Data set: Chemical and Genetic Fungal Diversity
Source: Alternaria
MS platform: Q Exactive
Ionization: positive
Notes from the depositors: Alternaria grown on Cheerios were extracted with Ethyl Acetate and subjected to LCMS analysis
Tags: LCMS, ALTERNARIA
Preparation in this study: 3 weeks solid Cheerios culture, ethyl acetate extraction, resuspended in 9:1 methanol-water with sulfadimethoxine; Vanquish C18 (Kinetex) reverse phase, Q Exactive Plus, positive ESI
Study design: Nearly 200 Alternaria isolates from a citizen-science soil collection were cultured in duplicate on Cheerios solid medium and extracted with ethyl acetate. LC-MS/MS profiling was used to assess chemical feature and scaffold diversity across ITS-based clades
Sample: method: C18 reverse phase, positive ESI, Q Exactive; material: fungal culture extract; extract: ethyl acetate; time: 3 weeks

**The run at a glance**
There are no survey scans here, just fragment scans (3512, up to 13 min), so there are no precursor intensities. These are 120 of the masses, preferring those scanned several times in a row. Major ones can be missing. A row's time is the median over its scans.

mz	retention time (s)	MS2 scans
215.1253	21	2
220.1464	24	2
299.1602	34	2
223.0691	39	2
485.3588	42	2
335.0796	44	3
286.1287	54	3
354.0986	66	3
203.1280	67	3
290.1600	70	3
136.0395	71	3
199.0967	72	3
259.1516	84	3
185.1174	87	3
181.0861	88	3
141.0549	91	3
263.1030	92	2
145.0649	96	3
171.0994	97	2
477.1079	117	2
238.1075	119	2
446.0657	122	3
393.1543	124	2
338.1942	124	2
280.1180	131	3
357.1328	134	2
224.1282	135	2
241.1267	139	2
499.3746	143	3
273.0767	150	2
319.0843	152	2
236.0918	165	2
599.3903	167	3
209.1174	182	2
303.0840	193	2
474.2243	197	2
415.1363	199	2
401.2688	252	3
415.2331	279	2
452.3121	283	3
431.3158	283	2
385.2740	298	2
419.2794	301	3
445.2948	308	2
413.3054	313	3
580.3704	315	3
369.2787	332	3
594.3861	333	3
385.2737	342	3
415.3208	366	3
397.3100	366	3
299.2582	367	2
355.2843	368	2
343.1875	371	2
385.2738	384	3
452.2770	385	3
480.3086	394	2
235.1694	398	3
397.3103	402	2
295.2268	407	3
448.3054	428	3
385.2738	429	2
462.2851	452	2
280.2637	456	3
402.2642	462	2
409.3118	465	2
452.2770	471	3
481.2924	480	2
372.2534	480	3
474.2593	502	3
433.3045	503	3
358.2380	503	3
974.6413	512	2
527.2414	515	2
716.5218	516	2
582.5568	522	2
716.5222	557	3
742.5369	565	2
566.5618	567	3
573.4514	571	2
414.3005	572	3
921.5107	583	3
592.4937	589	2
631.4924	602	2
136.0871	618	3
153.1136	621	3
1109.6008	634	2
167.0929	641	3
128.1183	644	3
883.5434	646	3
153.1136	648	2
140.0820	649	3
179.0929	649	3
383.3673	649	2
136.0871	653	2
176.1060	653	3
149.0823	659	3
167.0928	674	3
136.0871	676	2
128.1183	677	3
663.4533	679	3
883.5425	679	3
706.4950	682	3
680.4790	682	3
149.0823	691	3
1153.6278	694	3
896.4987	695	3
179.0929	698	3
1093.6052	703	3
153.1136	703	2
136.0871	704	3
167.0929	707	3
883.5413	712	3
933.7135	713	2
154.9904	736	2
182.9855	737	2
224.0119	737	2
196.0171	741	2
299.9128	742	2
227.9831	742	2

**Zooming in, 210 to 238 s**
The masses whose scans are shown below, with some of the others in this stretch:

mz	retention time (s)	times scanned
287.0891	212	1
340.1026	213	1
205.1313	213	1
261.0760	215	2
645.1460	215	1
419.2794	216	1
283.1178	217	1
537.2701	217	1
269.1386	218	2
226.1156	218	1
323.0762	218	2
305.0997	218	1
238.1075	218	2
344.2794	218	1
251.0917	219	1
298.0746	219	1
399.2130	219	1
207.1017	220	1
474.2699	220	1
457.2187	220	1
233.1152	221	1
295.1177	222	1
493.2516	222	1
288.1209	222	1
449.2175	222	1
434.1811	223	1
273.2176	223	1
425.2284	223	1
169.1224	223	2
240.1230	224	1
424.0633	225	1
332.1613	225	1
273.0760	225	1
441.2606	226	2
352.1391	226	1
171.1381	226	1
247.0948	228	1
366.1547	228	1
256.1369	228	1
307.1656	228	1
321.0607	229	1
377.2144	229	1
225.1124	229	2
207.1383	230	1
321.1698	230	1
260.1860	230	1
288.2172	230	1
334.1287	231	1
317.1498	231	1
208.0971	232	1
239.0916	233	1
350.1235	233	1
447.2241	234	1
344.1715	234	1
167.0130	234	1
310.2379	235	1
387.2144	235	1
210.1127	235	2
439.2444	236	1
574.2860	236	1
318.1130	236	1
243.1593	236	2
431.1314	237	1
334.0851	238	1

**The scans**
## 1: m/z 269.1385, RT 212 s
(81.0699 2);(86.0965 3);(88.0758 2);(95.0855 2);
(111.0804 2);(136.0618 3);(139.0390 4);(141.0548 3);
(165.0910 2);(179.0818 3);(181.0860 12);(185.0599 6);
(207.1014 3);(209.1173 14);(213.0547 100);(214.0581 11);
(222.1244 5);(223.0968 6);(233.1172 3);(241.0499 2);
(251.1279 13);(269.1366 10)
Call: Reads as calcium adduct ion (CaC8H25N2O5+).

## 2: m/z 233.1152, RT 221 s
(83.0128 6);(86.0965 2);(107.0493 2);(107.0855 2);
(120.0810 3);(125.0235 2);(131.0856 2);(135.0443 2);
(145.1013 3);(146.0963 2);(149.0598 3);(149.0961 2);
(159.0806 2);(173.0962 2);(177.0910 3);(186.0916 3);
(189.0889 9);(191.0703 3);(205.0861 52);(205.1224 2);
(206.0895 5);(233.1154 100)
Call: Ion formula probably C12H18NaO3+. This scan alone may not settle the call.

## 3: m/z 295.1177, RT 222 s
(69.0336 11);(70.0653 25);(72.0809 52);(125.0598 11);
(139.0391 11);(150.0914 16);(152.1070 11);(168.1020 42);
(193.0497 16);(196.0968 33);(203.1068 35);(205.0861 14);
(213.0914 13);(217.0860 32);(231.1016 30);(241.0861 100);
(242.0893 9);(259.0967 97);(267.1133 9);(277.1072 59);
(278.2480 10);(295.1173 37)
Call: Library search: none. Formula: undetermined. Losses from the precursor: H2O to 277.1072, 2 H2O to 259.0967, 3 H2O to 241.0861, CH2O2 + H2O to 231.1016. By mass alone: 152.1070 C9H14NO+, 150.0914 C9H12NO+, 139.0391 C7H7O3+, 125.0598 C7H9O2+, 72.0809 C4H10N+, 70.0653 C4H8N+, 69.0336 C4H5O+.

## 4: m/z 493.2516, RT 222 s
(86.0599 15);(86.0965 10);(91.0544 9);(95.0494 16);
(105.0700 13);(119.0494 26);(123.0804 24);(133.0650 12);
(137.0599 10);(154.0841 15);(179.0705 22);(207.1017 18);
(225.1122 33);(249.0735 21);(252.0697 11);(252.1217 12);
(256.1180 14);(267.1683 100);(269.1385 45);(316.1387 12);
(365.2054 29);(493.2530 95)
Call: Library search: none. Formula: undetermined. By mass alone: 137.0599 C8H9O2+, 123.0804 C8H11O+, 105.0700 C8H9+, 95.0494 C6H7O+, 91.0544 C7H7+, 86.0965 C5H12N+, 86.0599 C4H8NO+.

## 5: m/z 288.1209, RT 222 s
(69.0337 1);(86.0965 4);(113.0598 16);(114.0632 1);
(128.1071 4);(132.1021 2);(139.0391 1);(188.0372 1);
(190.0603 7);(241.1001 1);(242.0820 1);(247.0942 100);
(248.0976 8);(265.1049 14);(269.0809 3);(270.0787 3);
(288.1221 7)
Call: Ion formula probably C14H19NNaO4+. Another ion of the same compound would help confirm this.
Peaks:
  86.0965 = C5H12N+
  113.0598 = C6H9O2+ (loss of C8H10NNaO2)
  247.0942 = C12H16NaO4+ (loss of C2H3N)
  288.1221 = C14H19NNaO4+ (precursor)

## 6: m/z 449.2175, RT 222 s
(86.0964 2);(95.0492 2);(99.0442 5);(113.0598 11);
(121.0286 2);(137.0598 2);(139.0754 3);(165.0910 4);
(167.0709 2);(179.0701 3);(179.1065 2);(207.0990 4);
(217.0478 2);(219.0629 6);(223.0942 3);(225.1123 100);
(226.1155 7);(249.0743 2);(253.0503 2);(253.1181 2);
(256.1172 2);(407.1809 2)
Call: Ion formula probably C24H33O8+.
Peaks:
  99.0442 = C5H7O2+
  113.0598 = C6H9O2+
  165.0910 = C10H13O2+
  225.1123 = C12H17O4+

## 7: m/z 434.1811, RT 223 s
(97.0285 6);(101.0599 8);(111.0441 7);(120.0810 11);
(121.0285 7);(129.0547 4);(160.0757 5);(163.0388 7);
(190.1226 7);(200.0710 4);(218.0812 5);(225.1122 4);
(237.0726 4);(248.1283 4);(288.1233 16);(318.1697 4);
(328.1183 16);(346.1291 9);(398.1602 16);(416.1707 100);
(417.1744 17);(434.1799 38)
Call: Likely formula C22H27NO8 ([M+H]+, ion C22H28NO8+).
Peaks:
  97.0285 = C5H5O2+
  101.0599 = C5H9O2+
  111.0441 = C6H7O2+
  120.0810 = C8H10N+
  121.0285 = C7H5O2+
  129.0547 = C6H9O3+
  160.0757 = C10H10NO+
  163.0388 = C9H7O3+
  190.1226 = C12H16NO+
  200.0710 = C12H10NO2+
  218.0812 = C12H12NO3+
  225.1122 = C12H17O4+
  248.1283 = C14H18NO3+ (loss of C8H10O5)
  288.1233 = C16H18NO4+ (loss of C6H10O4)
  318.1697 = C18H24NO4+ (loss of C4H4O4)
  328.1183 = C18H18NO5+ (loss of C4H10O3)
  346.1291 = C18H20NO6+ (loss of C4H8O2)
  398.1602 = C22H24NO6+ (loss of 2 H2O)
  416.1707 = C22H26NO7+ (loss of H2O)
  434.1799 = C22H28NO8+ (precursor)

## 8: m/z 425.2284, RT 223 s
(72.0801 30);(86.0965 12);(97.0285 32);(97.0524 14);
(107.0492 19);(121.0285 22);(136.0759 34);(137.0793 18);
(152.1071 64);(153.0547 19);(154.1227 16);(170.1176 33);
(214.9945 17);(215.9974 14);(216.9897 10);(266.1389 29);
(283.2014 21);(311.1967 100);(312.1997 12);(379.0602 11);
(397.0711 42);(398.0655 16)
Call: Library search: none. Formula: undetermined. By mass alone: 170.1176 C9H16NO2+, 154.1227 C9H16NO+, 153.0547 C8H9O3+, 152.1071 C9H14NO+, 136.0759 C8H10NO+, 107.0492 C7H7O+, 97.0285 C5H5O2+, 86.0965 C5H12N+.

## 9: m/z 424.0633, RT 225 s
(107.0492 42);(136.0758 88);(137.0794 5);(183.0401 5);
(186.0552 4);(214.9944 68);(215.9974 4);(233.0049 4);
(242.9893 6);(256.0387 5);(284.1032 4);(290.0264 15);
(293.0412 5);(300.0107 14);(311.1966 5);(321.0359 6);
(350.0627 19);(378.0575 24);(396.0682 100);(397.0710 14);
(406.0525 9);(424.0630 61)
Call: Likely formula C17H17N3O6S2 ([M+H]+, ion C17H18N3O6S2+).
Peaks:
  107.0492 = C7H7O+
  136.0758 = C8H10NO+
  183.0401 = C7H7N2O4+
  256.0387 = C9H10N3O4S+ (loss of C8H8O2S)
  284.1032 = C15H14N3O3+ (loss of C2H4O3S2)
  290.0264 = C9H12N3O4S2+ (loss of C8H6O2)
  293.0412 = C13H13N2O2S2+ (loss of C4H5NO4)
  300.0107 = C10H10N3O4S2+ (loss of C7H8O2)
  321.0359 = C14H13N2O3S2+ (loss of C3H5NO3)
  350.0627 = C15H16N3O3S2+ (loss of C2H2O3)
  378.0575 = C16H16N3O4S2+ (loss of CH2O2)
  396.0682 = C16H18N3O5S2+ (loss of CO)
  406.0525 = C17H16N3O5S2+ (loss of H2O)
  424.0630 = C17H18N3O6S2+ (precursor)

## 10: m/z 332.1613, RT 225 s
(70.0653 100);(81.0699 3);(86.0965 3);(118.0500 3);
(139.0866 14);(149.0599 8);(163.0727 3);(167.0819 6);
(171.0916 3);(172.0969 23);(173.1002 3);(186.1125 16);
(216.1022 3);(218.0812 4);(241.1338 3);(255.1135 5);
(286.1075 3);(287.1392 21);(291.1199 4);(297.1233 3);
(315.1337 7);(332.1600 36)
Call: Likely formula C17H21N3O4 ([M+H]+, ion C17H22N3O4+).
Candidates for C17H21N3O4 [M+H]+, with the chance of each:
  11% C=C(NC(=O)C1CCCN1)C(=O)NC(Cc1ccccc1)C(=O)O (in silico)
  89% something else
Peaks:
  70.0653 = C4H8N+
  139.0866 = C7H11N2O+ (loss of C10H11NO3)
  149.0599 = C9H9O2+ (loss of C8H13N3O2)
  167.0819 = C8H11N2O2+ (loss of C9H11NO2)
  172.0969 = C8H14NO3+ (loss of C9H8N2O)
  186.1125 = C9H16NO3+ (loss of C8H6N2O)
  255.1135 = C15H15N2O2+ (loss of C2H7NO2)
  287.1392 = C16H19N2O3+ (loss of CH3NO)
  315.1337 = C17H19N2O4+ (loss of NH3)
  332.1600 = C17H22N3O4+ (precursor)

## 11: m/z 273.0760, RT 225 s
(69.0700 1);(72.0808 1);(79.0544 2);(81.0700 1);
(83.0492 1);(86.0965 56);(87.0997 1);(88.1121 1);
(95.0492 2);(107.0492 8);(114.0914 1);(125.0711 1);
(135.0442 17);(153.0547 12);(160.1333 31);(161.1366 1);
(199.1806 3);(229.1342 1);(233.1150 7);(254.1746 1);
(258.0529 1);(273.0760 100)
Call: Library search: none. Formula: undetermined. By mass alone: 153.0547 C8H9O3+, 107.0492 C7H7O+, 86.0965 C5H12N+.

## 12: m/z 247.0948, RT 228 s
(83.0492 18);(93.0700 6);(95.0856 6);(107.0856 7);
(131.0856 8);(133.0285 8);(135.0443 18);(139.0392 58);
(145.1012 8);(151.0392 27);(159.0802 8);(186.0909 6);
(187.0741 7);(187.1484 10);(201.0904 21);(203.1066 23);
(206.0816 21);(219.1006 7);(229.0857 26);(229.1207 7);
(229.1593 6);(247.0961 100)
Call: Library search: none. Formula: undetermined. Losses from the precursor: CO to 219.1006, CH2O2 to 201.0904, C2H4O2 to 187.0741. By mass alone: 145.1012 C11H13+, 139.0392 C7H7O3+, 131.0856 C10H11+, 107.0856 C8H11+, 95.0856 C7H11+, 93.0700 C7H9+, 83.0492 C5H7O+.

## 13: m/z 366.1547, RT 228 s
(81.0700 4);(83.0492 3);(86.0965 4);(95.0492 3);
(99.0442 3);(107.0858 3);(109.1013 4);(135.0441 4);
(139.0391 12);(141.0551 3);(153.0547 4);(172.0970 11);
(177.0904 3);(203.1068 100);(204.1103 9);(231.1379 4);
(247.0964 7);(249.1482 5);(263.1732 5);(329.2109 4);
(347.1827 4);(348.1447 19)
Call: Likely formula C18H20O7 ([M+NH4]+, ion C18H24NO7+). This scan alone may not settle the call.
Candidates for C18H20O7 [M+NH4]+, with the chance of each:
  14% CC(=O)Oc1cc2c(c(OC(C)=O)c1)C(=O)CCCC(C)OC(=O)C2
  86% something else
Peaks:
  109.1013 = C8H13+
  135.0441 = C8H7O2+
  139.0391 = C7H7O3+
  172.0970 = C8H14NO3+ (loss of C10H10O4)
  203.1068 = C13H15O2+ (loss of C5H9NO5)
  231.1379 = C15H19O2+ (loss of C3H5NO5)
  247.0964 = C14H15O4+ (loss of C4H9NO3)
  249.1482 = C15H21O3+ (loss of C3H3NO4)
  348.1447 = C18H22NO6+ (loss of H2O)

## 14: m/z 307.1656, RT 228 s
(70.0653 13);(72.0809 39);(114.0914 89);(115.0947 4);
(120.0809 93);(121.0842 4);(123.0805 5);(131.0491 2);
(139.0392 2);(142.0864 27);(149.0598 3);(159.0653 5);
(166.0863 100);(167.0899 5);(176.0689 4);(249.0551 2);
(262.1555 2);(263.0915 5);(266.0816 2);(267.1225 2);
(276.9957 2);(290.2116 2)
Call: [M+H]+ of C16H22N2O4; a weak lead is Acetyl-valyl-phenylalanine, CC(=O)NC(C(=O)NC(Cc1ccccc1)C(=O)O)C(C)C or something close to it.
Peaks:
  70.0653 = C4H8N+
  72.0809 = C4H10N+
  114.0914 = C6H12NO+ (loss of C10H11NO3)
  120.0809 = C8H10N+ (loss of C8H13NO4)
  123.0805 = C8H11O+ (loss of C8H12N2O3)
  142.0864 = C7H12NO2+ (loss of C9H11NO2)
  159.0653 = C7H11O4+ (loss of C9H12N2)
  166.0863 = C9H12NO2+ (loss of C7H11NO2)

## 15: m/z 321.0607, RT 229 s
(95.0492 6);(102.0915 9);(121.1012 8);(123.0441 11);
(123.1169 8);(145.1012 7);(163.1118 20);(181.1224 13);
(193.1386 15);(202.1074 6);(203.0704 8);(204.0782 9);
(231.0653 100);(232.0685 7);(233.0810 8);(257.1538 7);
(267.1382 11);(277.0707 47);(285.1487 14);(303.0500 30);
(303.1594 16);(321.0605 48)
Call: [M+H]+ of C15H12O8; a weak lead is alternarian acid, COc1cc(O)c(C(=O)O)c(-c2c(C)cc(C(=O)O)oc2=O)c1 or something close to it.
Candidates for C15H12O8 [M+H]+, with the chance of each:
  9% alternarian acid, COc1cc(O)c(C(=O)O)c(-c2c(C)cc(C(=O)O)oc2=O)c1
  5% Alternatain B, COc1cc(O)c(C(=O)O)c(-c2cc(=O)oc(C(=O)O)c2C)c1
  86% something else
Peaks:
  95.0492 = C6H7O+
  123.0441 = C7H7O2+ (loss of C8H6O6)
  203.0704 = C12H11O3+ (loss of C3H2O5)
  231.0653 = C13H11O4+ (loss of C2H2O4)
  233.0810 = C13H13O4+ (loss of C2O4)
  277.0707 = C14H13O6+ (loss of CO2)
  303.0500 = C15H11O7+ (loss of H2O)
  321.0605 = C15H13O8+ (precursor)

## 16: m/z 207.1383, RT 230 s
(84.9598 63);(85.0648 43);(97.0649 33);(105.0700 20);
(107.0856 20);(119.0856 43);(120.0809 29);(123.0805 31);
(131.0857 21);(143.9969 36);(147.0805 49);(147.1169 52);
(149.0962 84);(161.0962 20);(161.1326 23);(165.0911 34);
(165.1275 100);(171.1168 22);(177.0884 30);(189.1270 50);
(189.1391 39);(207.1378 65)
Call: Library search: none. Formula: undetermined. Losses from the precursor: H2O to 189.1270, C2H2O to 165.1275, C3H6 to 165.0911, C2H4O2 to 147.1169. By mass alone: 165.1275 C11H17O+, 161.1326 C12H17+, 149.0962 C10H13O+, 147.1169 C11H15+, 131.0857 C10H11+, 123.0805 C8H11O+, 119.0856 C9H11+, 107.0856 C8H11+, 105.0700 C8H9+, 97.0649 C6H9O+, 85.0648 C5H9O+.

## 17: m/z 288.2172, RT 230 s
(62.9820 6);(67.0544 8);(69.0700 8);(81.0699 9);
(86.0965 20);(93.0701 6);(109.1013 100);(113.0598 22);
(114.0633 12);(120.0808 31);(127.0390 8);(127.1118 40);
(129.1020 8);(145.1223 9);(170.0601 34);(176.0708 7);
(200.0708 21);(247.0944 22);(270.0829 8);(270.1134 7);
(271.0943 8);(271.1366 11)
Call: Ion formula probably C15H30NO4+.
Peaks:
  67.0544 = C5H7+
  69.0700 = C5H9+
  81.0699 = C6H9+
  93.0701 = C7H9+
  109.1013 = C8H13+ (loss of C7H17NO4)
  113.0598 = C6H9O2+ (loss of C9H21NO2)
  127.0390 = C6H7O3+
  127.1118 = C8H15O+ (loss of C7H15NO3)
  145.1223 = C8H17O2+ (loss of C7H13NO2)

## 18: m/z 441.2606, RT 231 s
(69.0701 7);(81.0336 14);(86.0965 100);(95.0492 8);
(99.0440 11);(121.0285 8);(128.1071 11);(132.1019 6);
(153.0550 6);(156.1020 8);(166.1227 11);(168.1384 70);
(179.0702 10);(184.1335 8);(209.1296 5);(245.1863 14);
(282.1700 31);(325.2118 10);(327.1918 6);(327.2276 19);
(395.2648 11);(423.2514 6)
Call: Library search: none. Tentative formulas, best first: C22H37N2O7+ 0.38. By mass alone: 168.1384 C10H18NO+, 166.1227 C10H16NO+, 156.1020 C8H14NO2+, 153.0550 C8H9O3+, 132.1019 C6H14NO2+, 128.1071 C7H14NO+, 99.0440 C5H7O2+, 95.0492 C6H7O+, 86.0965 C5H12N+, 81.0336 C5H5O+, 69.0701 C5H9+.

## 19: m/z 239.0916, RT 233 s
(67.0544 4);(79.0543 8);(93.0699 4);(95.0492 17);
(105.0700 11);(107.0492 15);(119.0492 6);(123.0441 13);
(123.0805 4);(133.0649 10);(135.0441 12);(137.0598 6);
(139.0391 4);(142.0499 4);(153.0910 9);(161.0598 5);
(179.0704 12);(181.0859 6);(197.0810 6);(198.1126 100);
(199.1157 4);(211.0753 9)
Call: Likely formula C12H14O5 ([M+H]+, ion C12H15O5+). Much of the strong signal is not assigned to this ion.

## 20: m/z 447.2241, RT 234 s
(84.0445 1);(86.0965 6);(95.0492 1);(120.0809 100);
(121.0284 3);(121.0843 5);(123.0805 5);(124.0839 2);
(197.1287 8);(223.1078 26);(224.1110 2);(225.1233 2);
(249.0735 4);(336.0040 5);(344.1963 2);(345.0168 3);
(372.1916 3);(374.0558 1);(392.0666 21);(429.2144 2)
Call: Likely formula C22H30N4O6 ([M+H]+, ion C22H31N4O6+).
Peaks:
  86.0965 = C5H12N+
  120.0809 = C8H10N+
  123.0805 = C8H11O+
  197.1287 = C10H17N2O2+
  223.1078 = C11H15N2O3+

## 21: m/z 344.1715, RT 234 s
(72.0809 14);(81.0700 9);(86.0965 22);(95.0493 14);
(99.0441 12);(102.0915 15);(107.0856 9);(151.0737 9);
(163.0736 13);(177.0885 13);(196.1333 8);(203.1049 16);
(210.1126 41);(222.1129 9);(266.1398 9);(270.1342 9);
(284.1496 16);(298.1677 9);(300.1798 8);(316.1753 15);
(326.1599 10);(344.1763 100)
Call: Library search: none. Formula: undetermined. Losses from the precursor: H2O to 326.1599, C2H4O2 to 284.1496. By mass alone: 107.0856 C8H11+, 102.0915 C5H12NO+, 99.0441 C5H7O2+, 95.0493 C6H7O+, 86.0965 C5H12N+, 81.0700 C6H9+, 72.0809 C4H10N+.

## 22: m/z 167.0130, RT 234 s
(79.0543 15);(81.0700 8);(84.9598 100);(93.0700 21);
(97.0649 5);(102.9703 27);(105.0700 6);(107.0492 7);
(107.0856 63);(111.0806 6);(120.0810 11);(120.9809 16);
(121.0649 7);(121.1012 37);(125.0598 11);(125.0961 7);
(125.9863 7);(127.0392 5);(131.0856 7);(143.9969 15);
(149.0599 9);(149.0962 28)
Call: Reads as calcium adduct ion (CaC5H7N2O2+). This scan alone may not settle the call.

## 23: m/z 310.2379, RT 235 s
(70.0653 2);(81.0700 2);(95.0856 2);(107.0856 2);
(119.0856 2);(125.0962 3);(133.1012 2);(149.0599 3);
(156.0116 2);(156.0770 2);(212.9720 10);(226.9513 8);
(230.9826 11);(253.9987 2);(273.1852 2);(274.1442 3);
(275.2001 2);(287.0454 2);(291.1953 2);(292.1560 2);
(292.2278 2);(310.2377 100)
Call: Likely formula C18H28O3 ([M+NH4]+, ion C18H32NO3+).

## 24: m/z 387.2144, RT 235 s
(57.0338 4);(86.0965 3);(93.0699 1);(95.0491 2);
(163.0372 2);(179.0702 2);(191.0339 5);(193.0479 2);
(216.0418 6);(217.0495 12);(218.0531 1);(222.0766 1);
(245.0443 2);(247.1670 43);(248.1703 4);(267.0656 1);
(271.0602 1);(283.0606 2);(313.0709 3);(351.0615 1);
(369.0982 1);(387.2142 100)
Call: Likely formula C21H32O5 ([M+Na]+, ion C21H32NaO5+). This scan alone may not settle the call.
Peaks:
  57.0338 = C3H5O+
  95.0491 = C6H7O+
  179.0702 = C10H11O3+
  191.0339 = C10H7O4+
  193.0479 = C8H10NaO4+ (loss of C13H22O)
  247.1670 = C14H24NaO2+ (loss of C7H8O3)
  387.2142 = C21H32NaO5+ (precursor)

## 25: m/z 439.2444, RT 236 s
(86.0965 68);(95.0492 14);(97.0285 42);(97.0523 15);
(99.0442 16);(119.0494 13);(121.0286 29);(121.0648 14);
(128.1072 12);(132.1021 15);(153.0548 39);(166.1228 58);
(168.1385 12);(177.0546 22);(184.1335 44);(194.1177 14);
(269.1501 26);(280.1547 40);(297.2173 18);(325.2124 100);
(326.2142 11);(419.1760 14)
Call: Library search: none. Tentative formulas, best first: C22H35N2O7+ 0.51. Under C22H35N2O7+: assigned product ions: 325.2124 C17H29N2O4+, 297.2173 C16H29N2O3+, 280.1547 C15H22NO4+, 269.1501 C13H21N2O4+, 194.1177 C11H16NO2+, 184.1335 C10H18NO2+, 177.0546 C10H9O3+, 168.1385 C10H18NO+, 166.1228 C10H16NO+, 153.0548 C8H9O3+, 132.1021 C6H14NO2+, 128.1072 C7H14NO+, 121.0648 C8H9O+, 121.0286 C7H5O2+, 119.0494 C8H7O+, 99.0442 C5H7O2+, 97.0285 C5H5O2+, 95.0492 C6H7O+, 86.0965 C5H12N+.

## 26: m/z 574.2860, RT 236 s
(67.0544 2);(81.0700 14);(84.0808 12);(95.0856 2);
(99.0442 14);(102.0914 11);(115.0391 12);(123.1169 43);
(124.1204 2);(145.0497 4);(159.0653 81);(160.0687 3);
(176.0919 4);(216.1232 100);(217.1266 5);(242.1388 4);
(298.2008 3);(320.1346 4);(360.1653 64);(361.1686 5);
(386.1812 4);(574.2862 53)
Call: Ion formula probably C27H44NO12+.
Peaks:
  81.0700 = C6H9+
  84.0808 = C5H10N+
  99.0442 = C5H7O2+
  102.0914 = C5H12NO+
  115.0391 = C5H7O3+
  123.1169 = C9H15+
  145.0497 = C6H9O4+
  159.0653 = C7H11O4+
  176.0919 = C7H14NO4+
  216.1232 = C10H18NO4+
  242.1388 = C12H20NO4+
  360.1653 = C16H26NO8+
  574.2862 = C27H44NO12+ (precursor)

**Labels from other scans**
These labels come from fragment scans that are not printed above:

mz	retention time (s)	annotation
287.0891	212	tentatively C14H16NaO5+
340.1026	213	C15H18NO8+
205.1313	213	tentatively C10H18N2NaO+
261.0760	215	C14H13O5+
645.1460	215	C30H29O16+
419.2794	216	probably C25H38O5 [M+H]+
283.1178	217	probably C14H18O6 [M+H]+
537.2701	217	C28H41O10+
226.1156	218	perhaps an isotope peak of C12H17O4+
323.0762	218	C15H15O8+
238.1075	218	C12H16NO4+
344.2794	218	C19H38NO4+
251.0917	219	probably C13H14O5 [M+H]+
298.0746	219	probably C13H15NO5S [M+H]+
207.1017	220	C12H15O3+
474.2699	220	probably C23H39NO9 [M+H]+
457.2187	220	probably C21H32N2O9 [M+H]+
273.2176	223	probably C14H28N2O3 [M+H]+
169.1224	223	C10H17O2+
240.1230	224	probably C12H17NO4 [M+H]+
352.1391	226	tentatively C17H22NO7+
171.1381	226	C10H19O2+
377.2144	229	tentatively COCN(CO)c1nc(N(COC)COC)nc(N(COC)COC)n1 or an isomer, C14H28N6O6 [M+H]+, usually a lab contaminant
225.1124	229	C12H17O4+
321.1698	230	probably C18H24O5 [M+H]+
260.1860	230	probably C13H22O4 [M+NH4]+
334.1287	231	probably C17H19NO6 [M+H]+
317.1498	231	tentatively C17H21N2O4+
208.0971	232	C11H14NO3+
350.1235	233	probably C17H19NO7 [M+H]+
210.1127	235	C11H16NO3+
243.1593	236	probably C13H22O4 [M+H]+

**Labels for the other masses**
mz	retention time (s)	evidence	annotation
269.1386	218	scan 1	probably a calcium adduct ion
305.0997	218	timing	probably [M+Na]+ of the molecule that gives 283.1178 (C14H18O6)
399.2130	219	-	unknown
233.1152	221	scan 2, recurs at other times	tentatively C12H18NaO3+ (perhaps background, or a peak's tail)
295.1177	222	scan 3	unknown
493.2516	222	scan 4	unknown
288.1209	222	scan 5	tentatively C14H19NNaO4+
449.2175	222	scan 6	tentatively C24H33O8+
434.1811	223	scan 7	probably C22H27NO8 [M+H]+
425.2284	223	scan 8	unknown
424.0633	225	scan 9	probably C17H17N3O6S2 [M+H]+
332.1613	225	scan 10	probably C17H21N3O4 [M+H]+
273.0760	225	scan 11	unknown
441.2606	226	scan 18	unknown
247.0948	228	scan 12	unknown
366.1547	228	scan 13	probably C18H20O7 [M+NH4]+
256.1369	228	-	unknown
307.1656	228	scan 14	tentatively Acetyl-valyl-phenylalanine or an isomer, C16H22N2O4 [M+H]+
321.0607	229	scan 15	tentatively alternarian acid or an isomer, C15H12O8 [M+H]+
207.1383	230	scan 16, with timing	probably [M+H-2H2O]+ of the molecule that gives 260.1860 (C13H22O4)
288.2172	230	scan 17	tentatively C15H30NO4+
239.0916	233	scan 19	probably C12H14O5 [M+H]+ (the spectrum may be mixed)
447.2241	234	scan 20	probably C22H30N4O6 [M+H]+
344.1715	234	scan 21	unknown
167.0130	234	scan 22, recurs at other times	probably a calcium adduct ion (perhaps background, or a peak's tail)
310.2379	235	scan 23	probably C18H28O3 [M+NH4]+
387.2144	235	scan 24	probably C21H32O5 [M+Na]+
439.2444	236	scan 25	unknown
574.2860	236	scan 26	tentatively C27H44NO12+
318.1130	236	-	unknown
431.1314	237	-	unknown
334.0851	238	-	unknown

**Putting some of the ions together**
- At 217 s, 2 masses probably come from one molecule, C14H18O6: 283.1178 [M+H]+ and 305.0997 [M+Na]+.
- At 230 s, 2 masses probably come from one molecule, C13H22O4: 260.1860 [M+NH4]+ and 207.1383 [M+H-2H2O]+.